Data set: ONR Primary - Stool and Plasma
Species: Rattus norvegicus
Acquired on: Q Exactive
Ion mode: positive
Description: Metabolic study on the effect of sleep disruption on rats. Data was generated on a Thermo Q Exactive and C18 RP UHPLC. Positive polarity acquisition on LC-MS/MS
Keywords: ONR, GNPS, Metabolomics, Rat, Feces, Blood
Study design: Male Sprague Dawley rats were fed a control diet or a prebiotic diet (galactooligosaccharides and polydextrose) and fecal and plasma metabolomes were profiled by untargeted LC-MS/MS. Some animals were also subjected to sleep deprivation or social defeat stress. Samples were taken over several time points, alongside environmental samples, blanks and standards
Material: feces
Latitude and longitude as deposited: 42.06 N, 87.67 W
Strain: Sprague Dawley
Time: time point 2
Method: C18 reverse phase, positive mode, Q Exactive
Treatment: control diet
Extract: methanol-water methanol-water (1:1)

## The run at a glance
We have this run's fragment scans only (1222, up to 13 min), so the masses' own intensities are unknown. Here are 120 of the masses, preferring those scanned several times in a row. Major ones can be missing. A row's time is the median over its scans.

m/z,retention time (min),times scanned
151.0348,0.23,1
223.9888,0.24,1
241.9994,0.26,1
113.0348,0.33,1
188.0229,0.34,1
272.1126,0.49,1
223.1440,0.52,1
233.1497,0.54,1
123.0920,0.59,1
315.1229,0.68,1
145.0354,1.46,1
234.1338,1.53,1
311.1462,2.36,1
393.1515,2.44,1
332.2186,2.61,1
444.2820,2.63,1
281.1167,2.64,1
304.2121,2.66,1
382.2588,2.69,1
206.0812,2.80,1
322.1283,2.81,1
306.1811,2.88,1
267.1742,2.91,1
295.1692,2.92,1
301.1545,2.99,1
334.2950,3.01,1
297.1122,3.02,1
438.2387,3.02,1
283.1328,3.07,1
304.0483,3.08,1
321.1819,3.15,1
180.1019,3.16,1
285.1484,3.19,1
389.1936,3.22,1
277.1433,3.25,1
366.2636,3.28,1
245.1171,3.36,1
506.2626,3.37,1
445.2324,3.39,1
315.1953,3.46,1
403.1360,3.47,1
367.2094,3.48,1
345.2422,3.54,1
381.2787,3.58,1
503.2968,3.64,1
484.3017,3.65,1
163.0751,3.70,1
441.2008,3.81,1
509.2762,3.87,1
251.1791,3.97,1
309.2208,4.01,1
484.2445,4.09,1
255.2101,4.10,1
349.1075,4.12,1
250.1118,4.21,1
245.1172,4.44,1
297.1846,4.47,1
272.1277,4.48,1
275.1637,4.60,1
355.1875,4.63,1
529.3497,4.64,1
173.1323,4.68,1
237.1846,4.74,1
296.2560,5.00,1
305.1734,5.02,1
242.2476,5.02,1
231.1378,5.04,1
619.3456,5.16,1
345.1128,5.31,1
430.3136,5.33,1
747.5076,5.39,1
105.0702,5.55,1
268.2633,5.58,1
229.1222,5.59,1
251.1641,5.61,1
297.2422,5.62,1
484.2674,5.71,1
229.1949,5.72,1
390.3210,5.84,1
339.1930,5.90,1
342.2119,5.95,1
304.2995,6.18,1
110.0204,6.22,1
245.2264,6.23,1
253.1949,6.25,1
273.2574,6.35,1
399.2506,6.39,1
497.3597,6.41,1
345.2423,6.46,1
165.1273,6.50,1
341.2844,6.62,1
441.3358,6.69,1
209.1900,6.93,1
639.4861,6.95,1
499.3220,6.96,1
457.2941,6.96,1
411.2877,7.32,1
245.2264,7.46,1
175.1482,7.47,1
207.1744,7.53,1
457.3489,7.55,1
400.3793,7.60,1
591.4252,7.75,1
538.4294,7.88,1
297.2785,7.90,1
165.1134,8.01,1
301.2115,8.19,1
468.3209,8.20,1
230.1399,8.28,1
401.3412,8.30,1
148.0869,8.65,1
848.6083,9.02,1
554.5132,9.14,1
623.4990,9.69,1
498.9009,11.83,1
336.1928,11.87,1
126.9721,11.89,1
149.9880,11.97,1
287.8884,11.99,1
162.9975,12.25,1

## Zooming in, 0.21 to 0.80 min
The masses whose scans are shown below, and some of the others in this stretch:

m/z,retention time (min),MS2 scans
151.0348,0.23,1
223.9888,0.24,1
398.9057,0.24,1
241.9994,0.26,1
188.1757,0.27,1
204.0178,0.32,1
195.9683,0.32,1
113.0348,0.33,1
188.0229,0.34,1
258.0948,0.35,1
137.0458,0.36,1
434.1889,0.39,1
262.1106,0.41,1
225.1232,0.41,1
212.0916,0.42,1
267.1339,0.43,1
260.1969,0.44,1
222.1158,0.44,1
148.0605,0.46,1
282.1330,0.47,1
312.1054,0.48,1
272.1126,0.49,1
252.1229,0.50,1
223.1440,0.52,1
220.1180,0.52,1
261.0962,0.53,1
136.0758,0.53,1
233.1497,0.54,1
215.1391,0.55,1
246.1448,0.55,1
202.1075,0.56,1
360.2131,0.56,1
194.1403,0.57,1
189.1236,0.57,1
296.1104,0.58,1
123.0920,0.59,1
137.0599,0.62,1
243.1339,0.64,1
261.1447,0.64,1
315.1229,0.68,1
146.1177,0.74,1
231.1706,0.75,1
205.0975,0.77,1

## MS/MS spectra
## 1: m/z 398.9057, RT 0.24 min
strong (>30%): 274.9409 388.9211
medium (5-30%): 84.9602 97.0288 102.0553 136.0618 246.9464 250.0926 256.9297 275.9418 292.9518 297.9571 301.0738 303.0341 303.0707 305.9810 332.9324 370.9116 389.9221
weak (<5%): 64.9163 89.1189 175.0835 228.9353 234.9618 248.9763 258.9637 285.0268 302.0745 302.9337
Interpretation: Likely inorganic or metal-containing ion.

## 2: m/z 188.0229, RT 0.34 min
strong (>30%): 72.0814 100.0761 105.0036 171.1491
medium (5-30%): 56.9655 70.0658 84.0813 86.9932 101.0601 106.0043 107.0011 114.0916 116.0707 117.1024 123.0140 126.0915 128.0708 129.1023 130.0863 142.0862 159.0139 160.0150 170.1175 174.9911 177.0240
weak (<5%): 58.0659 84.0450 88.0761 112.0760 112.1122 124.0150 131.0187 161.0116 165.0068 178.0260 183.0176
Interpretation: Formula: undetermined. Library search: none.

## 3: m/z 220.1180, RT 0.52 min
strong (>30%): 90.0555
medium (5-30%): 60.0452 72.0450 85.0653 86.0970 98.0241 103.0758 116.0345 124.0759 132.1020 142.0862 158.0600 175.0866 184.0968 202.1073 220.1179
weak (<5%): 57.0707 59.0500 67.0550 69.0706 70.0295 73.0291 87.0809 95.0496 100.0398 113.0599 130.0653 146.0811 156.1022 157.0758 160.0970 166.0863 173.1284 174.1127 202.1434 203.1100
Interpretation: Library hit: pantothenic acid; C9H17NO5; [M+H]+; CC(C)(CO)C(O)C(=O)NCCC(=O)O. Class: Organooxygen compounds.
Peak assignments: 220.1179 C9H18NO5+ (precursor); 202.1073 C9H16NO4+; 184.0968 C9H14NO3+; 174.1127 C8H16NO3+; 166.0863 C9H12NO2+; 160.0970 C7H14NO3+ (*CNC(=O)C(O)C(C)(C)CO); 156.1022 C8H14NO2+; 142.0862 C7H12NO2+; 124.0759 C7H10NO+; 116.0345 C4H6NO3+ (*C(=O)NCCC(=O)O); 113.0599 C6H9O2+; 103.0758 C5H11O2+ (*C(O)C(C)(C)CO); 100.0398 C4H6NO2+; 98.0241 C4H4NO2+; 95.0496 C6H7O+; 90.0555 C3H8NO2+; 87.0809 C5H11O+; 86.0970 C5H12N+; 85.0653 C5H9O+; 73.0291 C3H5O2+; 72.0450 C3H6NO+; 70.0295 C3H4NO+; 69.0706 C5H9+; 67.0550 C5H7+; 59.0500 C3H7O+; 57.0707 C4H9+

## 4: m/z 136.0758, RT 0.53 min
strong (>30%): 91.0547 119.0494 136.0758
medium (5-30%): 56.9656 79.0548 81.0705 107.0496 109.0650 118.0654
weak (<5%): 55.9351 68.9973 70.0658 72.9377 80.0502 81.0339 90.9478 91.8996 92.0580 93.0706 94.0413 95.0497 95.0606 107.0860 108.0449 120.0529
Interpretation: The ion is C8H10NO+.
Peak assignments: 136.0758 C8H10NO+ (precursor); 119.0494 C8H7O+; 118.0654 C8H8N+; 109.0650 C7H9O+; 107.0496 C7H7O+; 95.0497 C6H7O+; 91.0547 C7H7+; 81.0705 C6H9+; 79.0548 C6H7+

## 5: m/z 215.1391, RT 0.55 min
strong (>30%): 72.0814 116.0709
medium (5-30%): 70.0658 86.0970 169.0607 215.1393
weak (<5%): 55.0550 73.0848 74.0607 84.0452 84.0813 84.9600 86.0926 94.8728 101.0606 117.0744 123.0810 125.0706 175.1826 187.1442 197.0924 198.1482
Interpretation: Putatively Valylproline (C10H18N2O3, [M+H]+): CC(C)C(N)C(=O)N1CCCC1C(=O)O. (Organic acids and derivatives > Carboxylic acids and derivatives).
Peak assignments: 215.1393 C10H19N2O3+ (precursor); 125.0706 C6H9N2O+; 116.0709 C5H10NO2+ (*N1CCCC1C(=O)O); 86.0970 C5H12N+; 84.0813 C5H10N+; 84.0452 C4H6NO+; 74.0607 C3H8NO+; 72.0814 C4H10N+ valine immonium; 70.0658 C4H8N+ pyrrolinium (proline/pyrrolidine immonium); 55.0550 C4H7+

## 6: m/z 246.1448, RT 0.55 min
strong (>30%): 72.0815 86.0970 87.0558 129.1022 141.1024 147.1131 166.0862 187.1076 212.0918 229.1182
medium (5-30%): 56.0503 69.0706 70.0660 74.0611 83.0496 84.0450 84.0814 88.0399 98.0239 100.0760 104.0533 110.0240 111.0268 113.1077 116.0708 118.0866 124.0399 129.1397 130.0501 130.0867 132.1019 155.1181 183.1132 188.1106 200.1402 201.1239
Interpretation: C10H20N3O4+; most likely C10H19N3O4 as [M+H]+. No structure assigned. Class: Carboxylic acids and derivatives.
Peak assignments: 229.1182 C10H17N2O4+; 201.1239 C9H17N2O3+; 200.1402 C9H18N3O2+; 187.1076 C8H15N2O3+; 183.1132 C9H15N2O2+; 166.0862 C9H12NO2+; 155.1181 C8H15N2O+; 147.1131 C6H15N2O2+; 141.1024 C7H13N2O+; 132.1019 C6H14NO2+; 130.0867 C6H12NO2+; 130.0501 C5H8NO3+; 129.1397 C7H17N2+; 129.1022 C6H13N2O+; 124.0399 C6H6NO2+; 118.0866 C5H12NO2+; 116.0708 C5H10NO2+; 113.1077 C6H13N2+; 110.0240 C5H4NO2+; 100.0760 C5H10NO+; 98.0239 C4H4NO2+; 88.0399 C3H6NO2+; 87.0558 C3H7N2O+; 86.0970 C5H12N+; 84.0814 C5H10N+; 84.0450 C4H6NO+; 83.0496 C5H7O+; 74.0611 C3H8NO+; 72.0815 C4H10N+; 70.0660 C4H8N+; 69.0706 C5H9+; 56.0503 C3H6N+

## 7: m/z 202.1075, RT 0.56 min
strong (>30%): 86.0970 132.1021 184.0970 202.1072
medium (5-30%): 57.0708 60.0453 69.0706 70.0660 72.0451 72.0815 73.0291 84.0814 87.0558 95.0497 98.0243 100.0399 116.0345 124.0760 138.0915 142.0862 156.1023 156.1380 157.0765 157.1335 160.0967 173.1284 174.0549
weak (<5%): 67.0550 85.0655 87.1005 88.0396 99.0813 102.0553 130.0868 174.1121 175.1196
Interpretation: Appears at about the same time as scan 3, and together they fit one molecule, C9H17NO5, as [M+H]+ there and [M+H-H2O]+ here. That would make the ion C9H16NO4+.
Peak assignments: 202.1072 C9H16NO4+ (precursor); 184.0970 C9H14NO3+; 160.0967 C7H14NO3+; 156.1023 C8H14NO2+; 142.0862 C7H12NO2+; 138.0915 C8H12NO+; 132.1021 C6H14NO2+; 130.0868 C6H12NO2+; 124.0760 C7H10NO+; 116.0345 C4H6NO3+; 102.0553 C4H8NO2+; 100.0399 C4H6NO2+; 98.0243 C4H4NO2+; 95.0497 C6H7O+; 88.0396 C3H6NO2+; 86.0970 C5H12N+; 84.0814 C5H10N+; 73.0291 C3H5O2+; 72.0815 C4H10N+; 72.0451 C3H6NO+; 70.0660 C4H8N+; 69.0706 C5H9+; 60.0453 C2H6NO+; 57.0708 C4H9+

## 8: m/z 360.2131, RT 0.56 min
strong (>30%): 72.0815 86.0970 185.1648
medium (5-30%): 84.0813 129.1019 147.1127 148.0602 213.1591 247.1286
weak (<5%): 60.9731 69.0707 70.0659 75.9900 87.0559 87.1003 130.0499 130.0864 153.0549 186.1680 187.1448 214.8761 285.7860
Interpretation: C16H30N3O6+; most likely C16H29N3O6 as [M+H]+. No structure assigned. Class: Polypeptides.
Peak assignments: 247.1286 C10H19N2O5+; 185.1648 C10H21N2O+; 148.0602 C5H10NO4+; 147.1127 C6H15N2O2+; 130.0864 C6H12NO2+; 129.1019 C6H13N2O+; 86.0970 C5H12N+; 84.0813 C5H10N+; 72.0815 C4H10N+; 70.0659 C4H8N+
Ranked candidates for C16H29N3O6 [M+H]+: Ile-Val-Glu, CCC(C)C(N)C(=O)NC(C(=O)NC(CCC(=O)O)C(=O)O)C(C)C (0.48); Leu-Val-Glu, CC(C)CC(N)C(=O)NC(C(=O)NC(CCC(=O)O)C(=O)O)C(C)C (0.06); Val-Ile-Glu, CCC(C)C(NC(=O)C(N)C(C)C)C(=O)NC(CCC(=O)O)C(=O)O (0.04); other (0.42)

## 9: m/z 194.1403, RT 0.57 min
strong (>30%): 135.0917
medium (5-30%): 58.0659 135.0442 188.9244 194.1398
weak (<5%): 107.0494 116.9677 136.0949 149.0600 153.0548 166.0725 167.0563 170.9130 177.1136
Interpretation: C9H16N5+; most likely C9H15N5 as [M+H]+. No structure assigned.
Peak assignments: 194.1398 C9H16N5+ (precursor); 135.0917 C8H11N2+; 58.0659 C3H8N+

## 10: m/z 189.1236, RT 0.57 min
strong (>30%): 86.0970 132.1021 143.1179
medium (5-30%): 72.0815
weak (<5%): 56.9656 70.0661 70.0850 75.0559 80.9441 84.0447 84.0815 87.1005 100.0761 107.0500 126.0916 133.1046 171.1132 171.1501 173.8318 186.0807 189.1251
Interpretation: C8H17N2O3+; most likely C8H16N2O3 as [M+H]+. No structure assigned. Class: Carboxylic acids and derivatives.
Peak assignments: 189.1251 C8H17N2O3+ (precursor); 143.1179 C7H15N2O+; 132.1021 C6H14NO2+; 86.0970 C5H12N+; 84.0815 C5H10N+; 72.0815 C4H10N+
Ranked candidates for C8H16N2O3 [M+H]+: Gly-Ile, CCC(C)C(NC(=O)CN)C(=O)O (0.15); Gly-Leu, CC(C)CC(NC(=O)CN)C(=O)O (0.12); other (0.73)

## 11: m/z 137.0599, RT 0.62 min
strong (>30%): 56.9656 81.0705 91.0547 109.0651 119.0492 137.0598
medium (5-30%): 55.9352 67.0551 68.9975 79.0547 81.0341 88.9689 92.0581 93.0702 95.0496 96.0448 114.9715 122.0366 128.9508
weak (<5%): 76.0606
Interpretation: The ion is C8H9O2+.
Peak assignments: 137.0598 C8H9O2+ (precursor); 122.0366 C7H6O2+•; 119.0492 C8H7O+; 109.0651 C7H9O+; 95.0496 C6H7O+; 93.0702 C7H9+; 91.0547 C7H7+; 81.0705 C6H9+; 81.0341 C5H5O+; 79.0547 C6H7+; 68.9975 C3HO2+; 67.0551 C5H7+

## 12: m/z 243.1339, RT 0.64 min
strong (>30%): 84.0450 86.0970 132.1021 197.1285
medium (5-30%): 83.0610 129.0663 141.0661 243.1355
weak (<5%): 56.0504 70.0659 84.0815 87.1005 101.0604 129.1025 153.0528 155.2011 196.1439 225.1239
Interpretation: The ion is C11H19N2O4+. Class: Carboxylic acids and derivatives.
Peak assignments: 243.1355 C11H19N2O4+ (precursor); 197.1285 C10H17N2O2+; 141.0661 C6H9N2O2+; 132.1021 C6H14NO2+; 129.1025 C6H13N2O+; 129.0663 C5H9N2O2+; 86.0970 C5H12N+; 84.0450 C4H6NO+; 83.0610 C4H7N2+

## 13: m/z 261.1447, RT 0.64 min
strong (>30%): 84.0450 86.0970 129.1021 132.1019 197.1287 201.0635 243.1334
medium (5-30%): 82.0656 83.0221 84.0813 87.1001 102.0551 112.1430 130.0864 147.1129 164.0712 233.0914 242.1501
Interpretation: C11H21N2O5+; most likely C11H20N2O5 as [M+H]+. No structure assigned. Class: Carboxylic acids and derivatives.
Peak assignments: 201.0635 C8H11NO5+•; 197.1287 C10H17N2O2+; 164.0712 C9H10NO2+; 147.1129 C6H15N2O2+; 132.1019 C6H14NO2+; 130.0864 C6H12NO2+; 129.1021 C6H13N2O+; 102.0551 C4H8NO2+; 86.0970 C5H12N+; 84.0813 C5H10N+; 84.0450 C4H6NO+; 82.0656 C5H8N+
Ranked candidates for C11H20N2O5 [M+H]+: Glu-Leu, CC(C)CC(NC(=O)C(N)CCC(=O)O)C(=O)O (0.18); glutamylisoleucine, CCC(C)C(NC(=O)C(N)CCC(=O)O)C(=O)O (0.10); other (0.72)

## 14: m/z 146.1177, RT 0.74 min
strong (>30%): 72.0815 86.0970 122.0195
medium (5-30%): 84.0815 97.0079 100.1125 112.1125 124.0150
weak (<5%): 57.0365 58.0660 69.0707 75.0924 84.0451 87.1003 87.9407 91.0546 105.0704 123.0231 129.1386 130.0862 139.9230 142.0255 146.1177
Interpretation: The ion is C7H16NO2+. Class: Carboxylic acids and derivatives.
Peak assignments: 146.1177 C7H16NO2+ (precursor); 100.1125 C6H14N+; 86.0970 C5H12N+; 84.0815 C5H10N+; 72.0815 C4H10N+

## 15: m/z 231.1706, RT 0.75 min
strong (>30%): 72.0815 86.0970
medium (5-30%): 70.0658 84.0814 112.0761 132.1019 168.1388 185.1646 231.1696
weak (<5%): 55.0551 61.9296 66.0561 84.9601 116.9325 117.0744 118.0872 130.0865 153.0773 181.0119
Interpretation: Level 3: C11H22N2O3 | [M+H]+ | ValylIsoleucine or isomer | CCC(C)C(NC(=O)C(N)C(C)C)C(=O)O. Belongs to Organic acids and derivatives / Carboxylic acids and derivatives.
Peak assignments: 231.1696 C11H23N2O3+ (precursor); 185.1646 C10H21N2O+; 132.1019 C6H14NO2+; 86.0970 C5H12N+; 84.0814 C5H10N+; 72.0815 C4H10N+; 70.0658 C4H8N+; 55.0551 C4H7+

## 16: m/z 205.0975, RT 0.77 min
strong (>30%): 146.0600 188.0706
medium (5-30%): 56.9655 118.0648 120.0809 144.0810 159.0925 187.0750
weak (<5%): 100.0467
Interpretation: Neutral formula C11H12N2O2 ([M+H]+); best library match Tryptophan, SMILES c1ccc2[nH]cc(CC(N)C(=O)O)c2c1. Alternative with the same formula: O=C(O)CNCc1c[nH]c2ccccc12. Class: Organoheterocyclic compounds / Indoles and derivatives.
Peak assignments: 188.0706 C11H10NO2+; 159.0925 C10H11N2+; 146.0600 C9H8NO+; 144.0810 C10H10N+; 118.0648 C8H8N+

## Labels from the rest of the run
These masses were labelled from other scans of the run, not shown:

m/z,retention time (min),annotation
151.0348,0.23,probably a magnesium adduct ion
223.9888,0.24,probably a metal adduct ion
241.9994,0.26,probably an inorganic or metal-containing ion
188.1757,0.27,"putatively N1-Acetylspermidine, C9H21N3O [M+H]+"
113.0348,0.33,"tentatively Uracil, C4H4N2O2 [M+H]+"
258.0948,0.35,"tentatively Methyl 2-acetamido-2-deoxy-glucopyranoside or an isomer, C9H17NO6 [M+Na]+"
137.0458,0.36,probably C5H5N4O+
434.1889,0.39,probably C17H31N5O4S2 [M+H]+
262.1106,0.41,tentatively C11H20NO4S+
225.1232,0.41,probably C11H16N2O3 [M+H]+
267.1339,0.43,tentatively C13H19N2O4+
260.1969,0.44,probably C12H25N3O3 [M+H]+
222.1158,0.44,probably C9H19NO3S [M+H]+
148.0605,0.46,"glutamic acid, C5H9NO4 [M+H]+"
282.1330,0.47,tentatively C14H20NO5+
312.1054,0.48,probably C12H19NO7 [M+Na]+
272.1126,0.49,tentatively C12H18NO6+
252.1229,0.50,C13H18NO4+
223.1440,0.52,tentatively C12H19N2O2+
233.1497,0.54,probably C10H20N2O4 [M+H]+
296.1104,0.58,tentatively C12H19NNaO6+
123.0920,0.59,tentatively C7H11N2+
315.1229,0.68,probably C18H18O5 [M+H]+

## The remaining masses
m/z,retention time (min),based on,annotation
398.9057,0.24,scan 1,probably an inorganic or metal-containing ion
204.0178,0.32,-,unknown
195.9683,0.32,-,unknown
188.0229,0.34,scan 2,unknown
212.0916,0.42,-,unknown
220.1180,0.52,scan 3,"putatively pantothenic acid, C9H17NO5 [M+H]+"
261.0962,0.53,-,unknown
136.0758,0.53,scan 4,C8H10NO+
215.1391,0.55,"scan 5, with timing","putatively Valylproline, C10H18N2O3 [M+H]+, though it may just be [M+H-H2O]+ of the molecule that gives 233.1497 (C10H20N2O4)"
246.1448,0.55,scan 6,probably C10H19N3O4 [M+H]+
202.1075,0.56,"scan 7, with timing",probably [M+H-H2O]+ of the molecule that gives 220.1180 (putatively pantothenic acid)
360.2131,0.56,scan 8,probably C16H29N3O6 [M+H]+
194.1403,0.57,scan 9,probably C9H15N5 [M+H]+
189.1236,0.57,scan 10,probably C8H16N2O3 [M+H]+
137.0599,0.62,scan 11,C8H9O2+
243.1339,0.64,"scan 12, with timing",probably [M+H-H2O]+ of the molecule that gives 261.1447 (C11H20N2O5)
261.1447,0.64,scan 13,probably C11H20N2O5 [M+H]+
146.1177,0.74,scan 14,C7H16NO2+
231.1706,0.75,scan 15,"tentatively ValylIsoleucine or an isomer, C11H22N2O3 [M+H]+"
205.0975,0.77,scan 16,"putatively Tryptophan or an isomer, C11H12N2O2 [M+H]+"

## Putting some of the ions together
- At 0.52 min, 2 masses probably come from one molecule, putatively pantothenic acid (C9H17NO5): 220.1180 [M+H]+ and 202.1075 [M+H-H2O]+.
- At 0.64 min, 2 masses probably come from one molecule, C11H20N2O5: 261.1447 [M+H]+ and 243.1339 [M+H-H2O]+.